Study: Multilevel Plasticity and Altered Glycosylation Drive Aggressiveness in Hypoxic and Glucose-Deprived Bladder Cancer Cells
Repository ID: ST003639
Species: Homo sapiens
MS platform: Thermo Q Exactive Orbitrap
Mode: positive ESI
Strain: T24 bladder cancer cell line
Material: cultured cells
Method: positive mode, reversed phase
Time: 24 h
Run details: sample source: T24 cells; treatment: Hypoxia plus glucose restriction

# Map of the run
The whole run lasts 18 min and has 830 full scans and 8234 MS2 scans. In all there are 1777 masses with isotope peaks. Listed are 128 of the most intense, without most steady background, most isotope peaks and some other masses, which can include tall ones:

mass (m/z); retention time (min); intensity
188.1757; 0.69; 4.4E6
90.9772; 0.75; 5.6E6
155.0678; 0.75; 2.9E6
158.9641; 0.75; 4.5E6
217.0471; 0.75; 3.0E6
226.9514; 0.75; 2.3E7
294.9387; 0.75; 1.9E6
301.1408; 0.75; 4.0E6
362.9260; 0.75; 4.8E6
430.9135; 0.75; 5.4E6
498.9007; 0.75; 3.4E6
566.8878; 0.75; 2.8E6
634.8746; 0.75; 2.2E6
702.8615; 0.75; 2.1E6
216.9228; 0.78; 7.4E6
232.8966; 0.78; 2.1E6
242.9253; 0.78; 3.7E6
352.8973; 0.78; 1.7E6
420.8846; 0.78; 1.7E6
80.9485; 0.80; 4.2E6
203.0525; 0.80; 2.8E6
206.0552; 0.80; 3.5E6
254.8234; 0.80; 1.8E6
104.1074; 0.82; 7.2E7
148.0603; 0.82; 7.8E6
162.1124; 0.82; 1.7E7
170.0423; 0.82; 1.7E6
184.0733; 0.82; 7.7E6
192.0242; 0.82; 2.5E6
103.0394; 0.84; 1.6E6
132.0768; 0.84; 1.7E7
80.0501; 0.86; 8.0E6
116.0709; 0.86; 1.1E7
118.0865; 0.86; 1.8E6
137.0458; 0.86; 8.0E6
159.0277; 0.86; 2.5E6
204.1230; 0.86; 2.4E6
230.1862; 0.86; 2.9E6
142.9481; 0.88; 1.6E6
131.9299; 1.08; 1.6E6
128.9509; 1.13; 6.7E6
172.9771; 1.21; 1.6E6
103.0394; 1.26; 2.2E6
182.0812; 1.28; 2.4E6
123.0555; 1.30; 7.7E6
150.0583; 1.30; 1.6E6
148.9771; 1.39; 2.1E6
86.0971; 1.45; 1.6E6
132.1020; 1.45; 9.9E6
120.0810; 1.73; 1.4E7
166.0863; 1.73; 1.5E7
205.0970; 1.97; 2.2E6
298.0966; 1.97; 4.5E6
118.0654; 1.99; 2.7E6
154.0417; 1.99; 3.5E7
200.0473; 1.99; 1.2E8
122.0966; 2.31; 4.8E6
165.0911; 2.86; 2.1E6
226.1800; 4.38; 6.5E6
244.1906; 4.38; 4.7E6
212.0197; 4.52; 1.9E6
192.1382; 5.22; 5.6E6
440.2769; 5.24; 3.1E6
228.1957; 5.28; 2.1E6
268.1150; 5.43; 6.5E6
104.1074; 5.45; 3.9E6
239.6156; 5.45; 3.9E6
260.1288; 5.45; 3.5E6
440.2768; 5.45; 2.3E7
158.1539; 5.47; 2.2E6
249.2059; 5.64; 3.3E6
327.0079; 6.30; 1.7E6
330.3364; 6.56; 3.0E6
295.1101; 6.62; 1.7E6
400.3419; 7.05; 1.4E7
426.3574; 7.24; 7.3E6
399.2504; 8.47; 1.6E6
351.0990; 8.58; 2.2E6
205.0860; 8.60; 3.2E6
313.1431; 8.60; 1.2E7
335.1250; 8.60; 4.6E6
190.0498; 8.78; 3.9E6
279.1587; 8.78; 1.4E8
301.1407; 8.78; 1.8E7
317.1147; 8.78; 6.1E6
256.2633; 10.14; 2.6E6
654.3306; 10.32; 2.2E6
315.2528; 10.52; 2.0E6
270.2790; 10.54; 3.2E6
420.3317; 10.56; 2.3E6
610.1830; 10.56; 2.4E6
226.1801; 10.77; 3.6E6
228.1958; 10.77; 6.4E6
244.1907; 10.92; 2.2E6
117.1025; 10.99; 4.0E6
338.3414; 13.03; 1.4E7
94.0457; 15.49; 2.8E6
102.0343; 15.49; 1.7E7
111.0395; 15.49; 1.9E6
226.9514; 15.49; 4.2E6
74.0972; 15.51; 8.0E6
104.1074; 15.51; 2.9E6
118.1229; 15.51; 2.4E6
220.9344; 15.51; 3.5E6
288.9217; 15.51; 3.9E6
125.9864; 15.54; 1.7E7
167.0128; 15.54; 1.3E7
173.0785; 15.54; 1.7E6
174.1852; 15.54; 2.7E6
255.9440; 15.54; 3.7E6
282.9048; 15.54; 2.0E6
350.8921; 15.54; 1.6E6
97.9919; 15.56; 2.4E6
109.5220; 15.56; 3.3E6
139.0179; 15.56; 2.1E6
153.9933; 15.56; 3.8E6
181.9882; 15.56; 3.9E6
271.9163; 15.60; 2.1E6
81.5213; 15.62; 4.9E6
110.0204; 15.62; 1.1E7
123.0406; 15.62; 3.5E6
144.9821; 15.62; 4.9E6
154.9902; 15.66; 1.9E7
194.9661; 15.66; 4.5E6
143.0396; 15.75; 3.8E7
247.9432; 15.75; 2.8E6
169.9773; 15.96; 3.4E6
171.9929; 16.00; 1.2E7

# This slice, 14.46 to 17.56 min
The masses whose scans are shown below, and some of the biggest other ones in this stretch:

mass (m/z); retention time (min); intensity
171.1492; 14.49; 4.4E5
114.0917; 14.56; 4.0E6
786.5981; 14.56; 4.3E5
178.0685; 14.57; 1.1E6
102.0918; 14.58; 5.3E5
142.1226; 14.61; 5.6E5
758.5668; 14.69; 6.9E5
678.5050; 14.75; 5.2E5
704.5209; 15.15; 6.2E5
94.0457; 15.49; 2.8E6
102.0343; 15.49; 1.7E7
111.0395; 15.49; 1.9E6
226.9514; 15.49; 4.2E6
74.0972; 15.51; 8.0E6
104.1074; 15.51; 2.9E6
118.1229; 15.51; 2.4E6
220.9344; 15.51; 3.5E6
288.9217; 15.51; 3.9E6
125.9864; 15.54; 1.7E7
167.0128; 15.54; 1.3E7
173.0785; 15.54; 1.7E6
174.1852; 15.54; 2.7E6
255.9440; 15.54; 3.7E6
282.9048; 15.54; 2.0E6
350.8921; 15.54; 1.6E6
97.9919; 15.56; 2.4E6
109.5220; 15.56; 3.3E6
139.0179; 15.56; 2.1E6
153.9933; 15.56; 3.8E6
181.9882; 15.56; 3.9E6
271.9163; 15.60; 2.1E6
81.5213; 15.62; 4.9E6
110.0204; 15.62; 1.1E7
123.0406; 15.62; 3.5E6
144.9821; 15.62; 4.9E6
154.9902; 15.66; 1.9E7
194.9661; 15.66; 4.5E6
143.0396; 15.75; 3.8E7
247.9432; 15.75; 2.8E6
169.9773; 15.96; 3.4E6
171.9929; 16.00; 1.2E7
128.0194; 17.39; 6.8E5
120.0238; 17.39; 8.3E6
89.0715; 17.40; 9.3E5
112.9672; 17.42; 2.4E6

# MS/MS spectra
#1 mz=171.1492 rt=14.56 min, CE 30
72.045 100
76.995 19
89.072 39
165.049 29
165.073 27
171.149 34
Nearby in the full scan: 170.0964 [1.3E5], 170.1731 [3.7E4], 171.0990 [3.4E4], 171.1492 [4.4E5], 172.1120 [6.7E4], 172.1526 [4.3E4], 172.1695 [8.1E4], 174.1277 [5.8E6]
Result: Ion formula C9H19N2O+; adduct and structure open. Estimated probability 0.96.
Structure candidates for C9H18N2O [M+H]+, most likely first: 0.12 3-Cyclohexyl-1,1-dimethylurea, CN(C)C(=O)NC1CCCCC1; 0.88 something else
Peaks: 72.045 C3H6NO+; 89.072 C3H9N2O+; 171.149 C9H19N2O+ (precursor)

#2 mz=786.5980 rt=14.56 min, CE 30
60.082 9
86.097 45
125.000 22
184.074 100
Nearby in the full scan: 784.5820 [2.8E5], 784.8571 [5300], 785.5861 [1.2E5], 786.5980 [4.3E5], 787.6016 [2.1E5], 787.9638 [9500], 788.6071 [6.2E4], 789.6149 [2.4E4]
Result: Fragments are those of a phosphatidylcholine. Mass fits PC 36:2, C44H84NO8P, as [M+H]+.
Peaks: 60.082 C3H10N+; 86.097 C5H12N+; 125.000 C2H6O4P+; 184.074 C5H15NO4P+

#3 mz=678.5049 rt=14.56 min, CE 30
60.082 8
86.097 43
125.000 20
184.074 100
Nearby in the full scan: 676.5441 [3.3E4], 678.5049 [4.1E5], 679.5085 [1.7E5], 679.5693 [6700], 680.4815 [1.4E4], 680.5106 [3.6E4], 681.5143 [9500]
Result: [M+H]+ of PC 28:0, C36H72NO8P (rule-based lipid annotation). Sum composition; the individual chains are not resolved.
Peaks: 60.082 C3H10N+; 86.097 C5H12N+; 125.000 C2H6O4P+; 184.074 C5H15NO4P+

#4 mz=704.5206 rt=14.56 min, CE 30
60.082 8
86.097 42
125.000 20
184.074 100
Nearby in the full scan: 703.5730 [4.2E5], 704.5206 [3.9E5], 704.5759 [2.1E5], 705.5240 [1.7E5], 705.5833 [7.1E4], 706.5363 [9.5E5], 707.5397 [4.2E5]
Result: Fragments are those of a phosphatidylcholine. Mass fits PC 30:1, C38H74NO8P, as [M+H]+.
Peaks: 60.082 C3H10N+; 86.097 C5H12N+; 125.000 C2H6O4P+; 184.074 C5H15NO4P+

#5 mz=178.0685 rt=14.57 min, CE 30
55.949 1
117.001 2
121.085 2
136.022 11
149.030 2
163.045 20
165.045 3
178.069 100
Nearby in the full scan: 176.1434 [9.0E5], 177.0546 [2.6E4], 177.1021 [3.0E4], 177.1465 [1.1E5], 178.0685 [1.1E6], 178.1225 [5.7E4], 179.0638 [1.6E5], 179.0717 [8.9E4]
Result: C10H12NS+; most likely C10H11NS as [M+H]+. No structure assigned. Estimated probability 0.77.
Peaks: 136.022 C7H6NS+; 163.045 C9H9NS+•; 178.069 C10H12NS+ (precursor)

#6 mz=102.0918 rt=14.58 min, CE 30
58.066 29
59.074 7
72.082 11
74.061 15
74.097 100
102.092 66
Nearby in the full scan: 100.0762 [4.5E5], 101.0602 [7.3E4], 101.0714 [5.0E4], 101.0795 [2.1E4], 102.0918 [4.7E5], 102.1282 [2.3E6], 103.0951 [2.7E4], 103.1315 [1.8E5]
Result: Ion formula C5H12NO+; adduct and structure open. Estimated probability 0.94.
Peaks: 58.066 C3H8N+; 72.082 C4H10N+; 74.061 C3H8NO+; 74.097 C4H12N+; 102.092 C5H12NO+ (precursor)

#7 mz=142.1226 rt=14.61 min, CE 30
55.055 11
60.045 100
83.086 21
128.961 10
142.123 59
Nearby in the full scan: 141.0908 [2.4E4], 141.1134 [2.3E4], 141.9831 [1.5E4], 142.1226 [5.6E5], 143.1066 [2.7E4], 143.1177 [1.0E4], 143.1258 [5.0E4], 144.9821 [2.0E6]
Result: C8H16NO+; most likely C8H15NO as [M+H]+. No structure assigned. Estimated probability 0.91.
Structure candidates for C8H15NO [M+H]+, most likely first: 0.47 N-Cyclohexylacetamide, CC(=O)NC1CCCCC1; 0.53 something else
Peaks: 55.055 C4H7+; 60.045 C2H6NO+; 83.086 C6H11+; 142.123 C8H16NO+ (precursor)

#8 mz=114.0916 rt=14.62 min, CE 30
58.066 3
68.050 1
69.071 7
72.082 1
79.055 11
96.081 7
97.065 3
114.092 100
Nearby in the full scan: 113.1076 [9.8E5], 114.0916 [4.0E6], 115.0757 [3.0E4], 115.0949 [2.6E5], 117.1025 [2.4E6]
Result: Ion formula C6H12NO+; adduct and structure open. Estimated probability 1.00.
Peaks: 58.066 C3H8N+; 68.050 C4H6N+; 69.071 C5H9+; 72.082 C4H10N+; 79.055 C6H7+; 96.081 C6H10N+; 97.065 C6H9O+; 114.092 C6H12NO+ (precursor)

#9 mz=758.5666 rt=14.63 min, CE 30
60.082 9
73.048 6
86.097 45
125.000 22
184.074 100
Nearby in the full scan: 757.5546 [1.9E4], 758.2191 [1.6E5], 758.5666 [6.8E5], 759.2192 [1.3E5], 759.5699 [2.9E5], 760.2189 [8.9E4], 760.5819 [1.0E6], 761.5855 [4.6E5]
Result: Fragments are those of a phosphatidylcholine. Mass fits PC 34:2, C42H80NO8P, as [M+H]+. Sum composition; the individual chains are not resolved.
Peaks: 60.082 C3H10N+; 86.097 C5H12N+; 125.000 C2H6O4P+; 184.074 C5H15NO4P+

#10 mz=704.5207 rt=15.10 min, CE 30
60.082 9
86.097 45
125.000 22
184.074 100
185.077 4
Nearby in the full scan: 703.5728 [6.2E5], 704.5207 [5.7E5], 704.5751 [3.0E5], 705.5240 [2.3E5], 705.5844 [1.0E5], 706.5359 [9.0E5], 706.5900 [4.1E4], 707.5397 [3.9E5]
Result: Level 3: PC 30:1 | C38H74NO8P | [M+H]+.
Peaks: 60.082 C3H10N+; 86.097 C5H12N+; 125.000 C2H6O4P+; 184.074 C5H15NO4P+

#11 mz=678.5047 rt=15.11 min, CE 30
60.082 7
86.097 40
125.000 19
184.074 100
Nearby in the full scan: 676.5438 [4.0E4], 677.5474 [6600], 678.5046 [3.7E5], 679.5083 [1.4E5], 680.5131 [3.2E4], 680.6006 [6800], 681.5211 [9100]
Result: Fragments are those of a phosphatidylcholine. Mass fits PC 28:0, C36H72NO8P, as [M+H]+.
Peaks: 60.082 C3H10N+; 86.097 C5H12N+; 125.000 C2H6O4P+; 184.074 C5H15NO4P+

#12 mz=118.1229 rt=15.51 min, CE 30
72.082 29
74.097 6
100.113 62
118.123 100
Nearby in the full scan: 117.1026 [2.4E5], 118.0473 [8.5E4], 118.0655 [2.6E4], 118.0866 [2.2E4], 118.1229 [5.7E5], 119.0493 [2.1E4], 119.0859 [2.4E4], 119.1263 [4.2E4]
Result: Ion formula C6H16NO+; adduct and structure open. Estimated probability 1.00. Class: Organonitrogen compounds. Possibly formed in the source.
Peaks: 72.082 C4H10N+; 74.097 C4H12N+; 100.113 C6H14N+; 118.123 C6H16NO+ (precursor)

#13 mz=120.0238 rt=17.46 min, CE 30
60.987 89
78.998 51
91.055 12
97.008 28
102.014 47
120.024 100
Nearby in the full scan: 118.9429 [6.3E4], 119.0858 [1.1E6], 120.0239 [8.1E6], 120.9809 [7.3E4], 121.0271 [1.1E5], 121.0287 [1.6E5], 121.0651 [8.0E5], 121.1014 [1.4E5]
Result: Losses from the precursor: H2O to 102.014.

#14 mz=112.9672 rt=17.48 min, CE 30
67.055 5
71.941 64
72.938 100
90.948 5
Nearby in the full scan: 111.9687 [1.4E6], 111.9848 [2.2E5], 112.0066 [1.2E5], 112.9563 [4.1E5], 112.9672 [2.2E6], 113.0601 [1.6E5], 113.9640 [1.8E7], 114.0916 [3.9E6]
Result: Reads as inorganic or metal-containing ion. Estimated probability 0.80.

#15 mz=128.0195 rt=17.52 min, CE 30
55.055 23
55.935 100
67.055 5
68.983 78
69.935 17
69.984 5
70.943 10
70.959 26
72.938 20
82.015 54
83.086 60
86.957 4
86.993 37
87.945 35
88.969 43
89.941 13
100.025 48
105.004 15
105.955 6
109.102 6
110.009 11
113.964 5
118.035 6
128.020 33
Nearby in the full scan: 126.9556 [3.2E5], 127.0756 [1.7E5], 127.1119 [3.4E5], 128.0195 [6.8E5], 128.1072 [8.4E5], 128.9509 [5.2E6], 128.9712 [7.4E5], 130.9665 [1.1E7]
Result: Losses from the precursor: CO to 100.025, CH2O2 to 82.015. The spectrum may be mixed.

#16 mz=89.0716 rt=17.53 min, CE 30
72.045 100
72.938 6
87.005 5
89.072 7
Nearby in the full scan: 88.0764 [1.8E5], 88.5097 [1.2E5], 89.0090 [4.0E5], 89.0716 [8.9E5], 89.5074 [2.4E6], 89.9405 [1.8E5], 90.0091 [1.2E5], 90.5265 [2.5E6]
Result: C3H9N2O+; most likely C3H8N2O as [M+H]+. No structure assigned. Estimated probability 0.79. The spectrum may be mixed.
Structure candidates for C3H8N2O [M+H]+, most likely first: 0.07 1,1-Dimethylurea, CN(C)C(N)=O; 0.07 beta-alaninamide, NCCC(N)=O; 0.86 something else
Peaks: 72.045 C3H6NO+; 89.072 C3H9N2O+ (precursor)

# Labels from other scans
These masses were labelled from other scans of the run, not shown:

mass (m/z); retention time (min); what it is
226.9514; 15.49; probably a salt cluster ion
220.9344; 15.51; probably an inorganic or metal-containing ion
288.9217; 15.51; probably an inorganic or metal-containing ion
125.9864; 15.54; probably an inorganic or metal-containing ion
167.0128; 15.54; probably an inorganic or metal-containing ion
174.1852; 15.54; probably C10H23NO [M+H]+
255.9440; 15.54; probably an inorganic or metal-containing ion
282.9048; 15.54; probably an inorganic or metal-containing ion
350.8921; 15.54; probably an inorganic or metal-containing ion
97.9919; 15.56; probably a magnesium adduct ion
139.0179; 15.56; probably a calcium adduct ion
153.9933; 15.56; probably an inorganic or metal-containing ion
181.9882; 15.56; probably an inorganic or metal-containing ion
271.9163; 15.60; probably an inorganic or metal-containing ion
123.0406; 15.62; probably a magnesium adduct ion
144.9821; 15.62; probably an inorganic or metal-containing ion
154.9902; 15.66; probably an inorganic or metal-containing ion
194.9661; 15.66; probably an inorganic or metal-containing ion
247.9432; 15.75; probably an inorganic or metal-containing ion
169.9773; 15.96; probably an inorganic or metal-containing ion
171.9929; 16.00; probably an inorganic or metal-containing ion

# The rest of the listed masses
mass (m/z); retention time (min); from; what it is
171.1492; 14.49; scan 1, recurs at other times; C9H19N2O+ (perhaps background, or a peak's tail)
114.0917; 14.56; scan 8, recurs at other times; C6H12NO+ (perhaps background, or a peak's tail)
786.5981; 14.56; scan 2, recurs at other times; PC 36:2, C44H84NO8P [M+H]+ (perhaps background, or a peak's tail)
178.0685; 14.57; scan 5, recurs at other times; probably C10H11NS [M+H]+ (perhaps background, or a peak's tail)
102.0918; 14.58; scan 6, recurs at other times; C5H12NO+ (perhaps background, or a peak's tail)
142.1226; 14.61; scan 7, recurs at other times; probably C8H15NO [M+H]+ (perhaps background, or a peak's tail)
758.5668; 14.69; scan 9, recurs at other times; PC 34:2, C42H80NO8P [M+H]+ (perhaps background, or a peak's tail)
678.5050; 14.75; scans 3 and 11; PC 28:0, C36H72NO8P [M+H]+
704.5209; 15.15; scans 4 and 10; PC 30:1, C38H74NO8P [M+H]+
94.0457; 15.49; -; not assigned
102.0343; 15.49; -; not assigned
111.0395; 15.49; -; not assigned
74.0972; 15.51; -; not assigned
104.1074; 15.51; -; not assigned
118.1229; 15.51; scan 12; C6H16NO+
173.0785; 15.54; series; probably a PEG-type polymer or detergent, in a series with steps of C2H4O
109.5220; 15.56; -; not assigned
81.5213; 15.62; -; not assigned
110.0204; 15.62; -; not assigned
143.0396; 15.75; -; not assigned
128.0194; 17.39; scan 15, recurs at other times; not assigned (perhaps background, or a peak's tail)
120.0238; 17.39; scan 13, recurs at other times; not assigned (perhaps background, or a peak's tail)
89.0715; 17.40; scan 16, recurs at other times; probably C3H8N2O [M+H]+ (the spectrum may be mixed) (perhaps background, or a peak's tail)
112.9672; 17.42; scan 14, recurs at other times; probably an inorganic or metal-containing ion (perhaps background, or a peak's tail)